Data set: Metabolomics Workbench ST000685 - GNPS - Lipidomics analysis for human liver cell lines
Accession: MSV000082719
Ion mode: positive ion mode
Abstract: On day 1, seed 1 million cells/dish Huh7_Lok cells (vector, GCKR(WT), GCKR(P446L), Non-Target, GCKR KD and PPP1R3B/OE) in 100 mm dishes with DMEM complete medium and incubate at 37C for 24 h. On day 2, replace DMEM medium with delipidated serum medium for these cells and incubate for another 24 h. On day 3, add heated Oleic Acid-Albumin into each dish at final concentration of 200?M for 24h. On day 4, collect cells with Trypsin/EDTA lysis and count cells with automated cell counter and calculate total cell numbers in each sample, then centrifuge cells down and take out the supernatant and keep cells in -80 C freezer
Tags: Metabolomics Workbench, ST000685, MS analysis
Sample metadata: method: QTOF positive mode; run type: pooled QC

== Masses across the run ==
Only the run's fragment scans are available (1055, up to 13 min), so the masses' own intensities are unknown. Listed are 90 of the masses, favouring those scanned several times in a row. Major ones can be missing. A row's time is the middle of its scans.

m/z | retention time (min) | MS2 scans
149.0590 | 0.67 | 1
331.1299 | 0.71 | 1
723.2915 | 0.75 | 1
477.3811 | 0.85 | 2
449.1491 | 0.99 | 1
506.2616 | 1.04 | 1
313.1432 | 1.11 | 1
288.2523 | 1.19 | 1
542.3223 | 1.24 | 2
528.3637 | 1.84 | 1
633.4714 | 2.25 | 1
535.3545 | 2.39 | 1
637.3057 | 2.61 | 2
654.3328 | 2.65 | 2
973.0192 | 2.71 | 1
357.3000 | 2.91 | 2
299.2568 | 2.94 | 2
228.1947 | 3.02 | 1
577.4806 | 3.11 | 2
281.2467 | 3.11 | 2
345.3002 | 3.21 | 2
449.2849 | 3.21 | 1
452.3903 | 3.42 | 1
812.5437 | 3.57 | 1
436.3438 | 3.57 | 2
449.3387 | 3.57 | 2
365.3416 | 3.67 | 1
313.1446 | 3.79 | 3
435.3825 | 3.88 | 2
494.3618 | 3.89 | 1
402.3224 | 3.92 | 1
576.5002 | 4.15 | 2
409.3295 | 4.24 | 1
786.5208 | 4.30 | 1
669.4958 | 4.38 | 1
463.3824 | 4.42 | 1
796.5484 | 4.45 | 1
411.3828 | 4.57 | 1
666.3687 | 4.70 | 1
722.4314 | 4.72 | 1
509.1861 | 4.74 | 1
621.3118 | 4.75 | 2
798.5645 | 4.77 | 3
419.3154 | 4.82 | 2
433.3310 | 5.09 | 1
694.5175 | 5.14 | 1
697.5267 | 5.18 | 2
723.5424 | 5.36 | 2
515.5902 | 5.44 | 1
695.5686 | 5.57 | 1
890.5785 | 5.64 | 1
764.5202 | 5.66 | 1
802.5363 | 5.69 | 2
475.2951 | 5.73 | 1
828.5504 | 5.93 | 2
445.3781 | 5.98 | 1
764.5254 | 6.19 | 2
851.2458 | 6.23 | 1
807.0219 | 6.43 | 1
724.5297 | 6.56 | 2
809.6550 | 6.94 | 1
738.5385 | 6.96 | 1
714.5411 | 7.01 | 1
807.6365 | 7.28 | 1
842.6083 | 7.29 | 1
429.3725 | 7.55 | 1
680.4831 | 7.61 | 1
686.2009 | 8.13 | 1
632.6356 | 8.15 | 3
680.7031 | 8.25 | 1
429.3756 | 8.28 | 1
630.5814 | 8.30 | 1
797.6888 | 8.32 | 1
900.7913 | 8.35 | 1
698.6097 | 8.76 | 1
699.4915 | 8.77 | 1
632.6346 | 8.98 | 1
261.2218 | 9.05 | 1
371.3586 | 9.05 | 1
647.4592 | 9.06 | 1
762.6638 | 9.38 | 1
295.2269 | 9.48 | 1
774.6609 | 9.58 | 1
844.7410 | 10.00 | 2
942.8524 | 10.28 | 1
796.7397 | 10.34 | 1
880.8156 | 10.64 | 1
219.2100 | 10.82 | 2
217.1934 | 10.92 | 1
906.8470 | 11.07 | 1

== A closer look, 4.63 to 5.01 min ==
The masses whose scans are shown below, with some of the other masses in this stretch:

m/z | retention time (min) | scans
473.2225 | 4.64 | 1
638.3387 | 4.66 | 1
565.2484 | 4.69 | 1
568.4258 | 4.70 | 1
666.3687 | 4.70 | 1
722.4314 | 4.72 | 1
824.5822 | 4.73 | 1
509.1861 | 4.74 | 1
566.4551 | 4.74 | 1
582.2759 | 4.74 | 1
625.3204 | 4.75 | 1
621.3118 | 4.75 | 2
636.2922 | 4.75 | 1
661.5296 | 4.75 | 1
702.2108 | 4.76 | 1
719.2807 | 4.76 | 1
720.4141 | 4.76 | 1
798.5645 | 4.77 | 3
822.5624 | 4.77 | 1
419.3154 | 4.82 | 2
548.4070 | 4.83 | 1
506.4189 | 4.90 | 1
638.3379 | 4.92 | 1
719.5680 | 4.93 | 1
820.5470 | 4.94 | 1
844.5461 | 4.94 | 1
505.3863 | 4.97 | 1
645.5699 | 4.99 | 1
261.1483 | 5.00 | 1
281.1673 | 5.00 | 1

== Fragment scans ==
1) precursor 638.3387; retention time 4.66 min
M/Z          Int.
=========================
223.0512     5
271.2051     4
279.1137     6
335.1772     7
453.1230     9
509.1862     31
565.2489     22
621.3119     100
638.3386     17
Tentative composition C33H54NO7P2+.
Annotated peaks:
- 223.0512: C11H12O3P+
- 271.2051: C19H27O+
- 453.1230: C21H27O7P2+
- 509.1862: C25H35O7P2+
- 565.2489: C29H43O7P2+ loss of C4H11N
- 621.3119: C33H51O7P2+ loss of NH3
- 638.3386: C33H54NO7P2+ precursor
Candidates for C33H50O7P2 [M+NH4]+, with the chance of each:
- CC(C)(C)c1ccc(OP2OCC3(CO2)COP(=O)(Oc2ccc(C(C)(C)C)cc2C(C)(C)C)OC3)c(C(C)(C)C)c1, p=39%
- other, p=61%

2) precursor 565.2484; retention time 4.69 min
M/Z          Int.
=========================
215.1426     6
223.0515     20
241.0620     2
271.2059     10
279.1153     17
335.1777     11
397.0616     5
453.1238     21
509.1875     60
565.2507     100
Tentative composition C29H43O7P2+.
Annotated peaks:
- 215.1426: C15H19O+
- 223.0515: C11H12O3P+
- 241.0620: C11H14O4P+
- 271.2059: C19H27O+
- 397.0616: C17H19O7P2+
- 453.1238: C21H27O7P2+
- 509.1875: C25H35O7P2+ loss of C4H8
- 565.2507: C29H43O7P2+ precursor

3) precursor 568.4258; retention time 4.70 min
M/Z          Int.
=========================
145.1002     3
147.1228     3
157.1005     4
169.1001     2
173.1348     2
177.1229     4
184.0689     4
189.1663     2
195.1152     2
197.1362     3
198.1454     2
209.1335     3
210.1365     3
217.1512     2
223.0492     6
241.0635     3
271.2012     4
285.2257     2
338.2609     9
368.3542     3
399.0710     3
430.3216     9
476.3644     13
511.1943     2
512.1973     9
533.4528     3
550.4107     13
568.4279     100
Neutral losses: H2O to 550.4107. By mass alone: 157.1005 C12H13+, 147.1228 C5H15N4O+.

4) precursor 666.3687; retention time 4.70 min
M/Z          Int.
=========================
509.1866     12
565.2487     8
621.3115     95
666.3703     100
Ranked ion formulas (unconfirmed): C31H56NO14+, score 0.29. Neutral losses: C2H7N to 621.3115.

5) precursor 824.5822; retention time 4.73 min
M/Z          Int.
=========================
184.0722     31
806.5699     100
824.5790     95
Tentatively the lipid PC O-38:6;O2 (C46H82NO9P, [M+H]+).
Annotated peaks:
- 184.0722: C5H15NO4P+
- 806.5699: C46H81NO8P+ loss of H2O
- 824.5790: C46H83NO9P+ precursor

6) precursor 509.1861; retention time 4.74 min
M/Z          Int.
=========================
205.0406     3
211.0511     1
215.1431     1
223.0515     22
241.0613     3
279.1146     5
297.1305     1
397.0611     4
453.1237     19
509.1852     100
Reads as metal adduct ion.

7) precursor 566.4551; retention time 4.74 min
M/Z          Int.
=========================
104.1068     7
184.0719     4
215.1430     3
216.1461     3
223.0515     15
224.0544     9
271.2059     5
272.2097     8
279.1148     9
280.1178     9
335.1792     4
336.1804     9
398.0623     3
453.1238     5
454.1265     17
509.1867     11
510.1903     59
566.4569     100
Tentative composition C30H65NO6P+.

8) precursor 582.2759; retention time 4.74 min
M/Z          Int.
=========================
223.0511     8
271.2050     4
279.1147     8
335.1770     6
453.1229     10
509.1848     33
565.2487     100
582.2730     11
Tentative composition C29H46NO7P2+.
Annotated peaks:
- 223.0511: C11H12O3P+
- 271.2050: C19H27O+
- 453.1229: C21H27O7P2+
- 509.1848: C25H35O7P2+ loss of C4H11N
- 565.2487: C29H43O7P2+ loss of NH3
- 582.2730: C29H46NO7P2+ precursor

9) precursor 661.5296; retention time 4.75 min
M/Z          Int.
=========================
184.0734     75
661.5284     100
Likely formula C36H73N2O6P ([M+H]+, ion C36H74N2O6P+).
Annotated peaks:
- 184.0734: C5H15NO4P+
- 661.5284: C36H74N2O6P+ precursor

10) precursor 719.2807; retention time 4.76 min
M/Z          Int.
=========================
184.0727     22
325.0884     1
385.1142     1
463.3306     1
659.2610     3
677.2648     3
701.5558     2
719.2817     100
Neutral losses: C2H2O to 677.2648, C2H4O2 to 659.2610.

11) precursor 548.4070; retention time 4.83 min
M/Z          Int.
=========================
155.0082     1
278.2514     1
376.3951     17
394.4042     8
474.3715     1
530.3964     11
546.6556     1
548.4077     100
Ranked ion formulas (unconfirmed): C31H54N3O5+, score 0.73. Top candidate: [M+H]+ of C31H53N3O5. Assuming C31H54N3O5+: fragments: 530.3964 C31H52N3O4+, 474.3715 C28H48N3O3+, 376.3951 C26H50N+, 155.0082 C5H3N2O4+. Neutral losses: H2O to 530.3964.

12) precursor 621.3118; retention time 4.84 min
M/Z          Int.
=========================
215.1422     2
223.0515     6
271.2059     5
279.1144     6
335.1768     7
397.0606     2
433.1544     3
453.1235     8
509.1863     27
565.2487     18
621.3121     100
Likely formula C33H50O7P2 ([M+H]+, ion C33H51O7P2+). Likely class: Benzene and substituted derivatives.
Annotated peaks:
- 215.1422: C15H19O+
- 223.0515: C11H12O3P+
- 271.2059: C19H27O+
- 397.0606: C17H19O7P2+
- 433.1544: C19H31O7P2+
- 453.1235: C21H27O7P2+
- 509.1863: C25H35O7P2+
- 565.2487: C29H43O7P2+ loss of C4H8
- 621.3121: C33H51O7P2+ precursor

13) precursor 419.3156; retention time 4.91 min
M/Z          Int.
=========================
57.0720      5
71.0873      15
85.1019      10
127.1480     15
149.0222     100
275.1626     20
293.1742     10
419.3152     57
[M+H]+ of C26H42O4; probably Diisononyl phthalate, CC(C)CCCCCCOC(=O)c1ccccc1C(=O)OCCCCCCC(C)C or a near isomer. Likely class: Benzene and substituted derivatives.
Annotated peaks:
- 85.1019: C6H13+
- 127.1480: C9H19+
- 149.0222: C8H5O3+
- 275.1626: C17H23O3+
- 293.1742: C17H25O4+
- 419.3152: C26H43O4+ precursor

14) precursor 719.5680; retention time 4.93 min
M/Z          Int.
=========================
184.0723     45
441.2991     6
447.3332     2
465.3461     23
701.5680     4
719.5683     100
Likely formula C39H79N2O7P ([M+H]+, ion C39H80N2O7P+).
Annotated peaks:
- 184.0723: C5H15NO4P+
- 441.2991: C21H46O7P+
- 465.3461: C23H50N2O5P+
- 719.5683: C39H80N2O7P+ precursor

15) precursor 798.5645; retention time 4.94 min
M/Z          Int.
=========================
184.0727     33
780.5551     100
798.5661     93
Tentatively the lipid PC 36:4;O (C44H80NO9P, [M+H]+).
Annotated peaks:
- 184.0727: C5H15NO4P+
- 780.5551: C44H79NO8P+ loss of H2O
- 798.5661: C44H81NO9P+ precursor

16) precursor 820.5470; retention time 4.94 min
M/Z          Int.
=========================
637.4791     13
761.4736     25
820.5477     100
Likely formula C44H80NO9P ([M+Na]+, ion C44H80NNaO9P+).
Annotated peaks:
- 761.4736: C41H71NaO9P+ loss of C3H9N
- 820.5477: C44H80NNaO9P+ precursor

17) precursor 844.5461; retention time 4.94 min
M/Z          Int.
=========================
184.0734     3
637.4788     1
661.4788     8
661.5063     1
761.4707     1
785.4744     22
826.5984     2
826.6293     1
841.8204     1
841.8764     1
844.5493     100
Likely the lipid PC 38:6;O (C46H80NO9P, [M+Na]+). This scan alone may not settle the call.
Annotated peaks:
- 785.4744: C43H71NaO9P+ loss of C3H9N
- 844.5493: C46H80NNaO9P+ precursor

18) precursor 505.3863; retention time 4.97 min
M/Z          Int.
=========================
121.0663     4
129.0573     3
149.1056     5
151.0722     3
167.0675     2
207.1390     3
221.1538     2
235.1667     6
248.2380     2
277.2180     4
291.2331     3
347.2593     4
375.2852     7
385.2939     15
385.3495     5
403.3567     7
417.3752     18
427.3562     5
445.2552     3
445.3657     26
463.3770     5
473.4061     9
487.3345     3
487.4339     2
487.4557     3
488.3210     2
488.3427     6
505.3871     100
Neutral losses: C2H4O2 to 445.3657.

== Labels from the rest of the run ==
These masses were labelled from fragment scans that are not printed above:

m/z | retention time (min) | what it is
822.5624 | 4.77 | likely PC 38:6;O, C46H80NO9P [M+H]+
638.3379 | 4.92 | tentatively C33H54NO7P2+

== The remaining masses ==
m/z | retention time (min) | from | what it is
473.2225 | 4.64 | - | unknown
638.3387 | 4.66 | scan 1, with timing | probably [M+NH4]+ of the molecule that gives 621.3118 (C33H50O7P2)
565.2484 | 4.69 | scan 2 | tentatively C29H43O7P2+
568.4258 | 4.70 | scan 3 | unknown
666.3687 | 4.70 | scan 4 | unknown
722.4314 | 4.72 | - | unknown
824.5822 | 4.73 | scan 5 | tentatively PC O-38:6;O2, C46H82NO9P [M+H]+
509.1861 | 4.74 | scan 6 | probably a metal adduct ion
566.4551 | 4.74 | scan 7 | tentatively C30H65NO6P+
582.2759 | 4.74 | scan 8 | tentatively C29H46NO7P2+
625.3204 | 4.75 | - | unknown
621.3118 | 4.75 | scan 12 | probably C33H50O7P2 [M+H]+
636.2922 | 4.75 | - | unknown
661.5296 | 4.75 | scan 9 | probably C36H73N2O6P [M+H]+
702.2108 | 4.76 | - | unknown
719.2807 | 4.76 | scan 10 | unknown
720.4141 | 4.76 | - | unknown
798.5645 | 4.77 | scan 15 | tentatively PC 36:4;O, C44H80NO9P [M+H]+
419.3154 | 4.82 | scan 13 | likely Diisononyl phthalate or an isomer, C26H42O4 [M+H]+, usually a lab contaminant
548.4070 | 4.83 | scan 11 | unknown
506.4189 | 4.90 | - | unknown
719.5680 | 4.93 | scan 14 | probably C39H79N2O7P [M+H]+
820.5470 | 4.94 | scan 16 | probably C44H80NO9P [M+Na]+
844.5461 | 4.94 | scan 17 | likely PC 38:6;O, C46H80NO9P [M+Na]+
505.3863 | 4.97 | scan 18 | unknown
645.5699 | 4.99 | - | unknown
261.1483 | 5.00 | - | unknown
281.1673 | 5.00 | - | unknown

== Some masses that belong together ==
- At 4.75 min, 2 masses probably come from one molecule, C33H50O7P2: 621.3118 [M+H]+ and 638.3387 [M+NH4]+.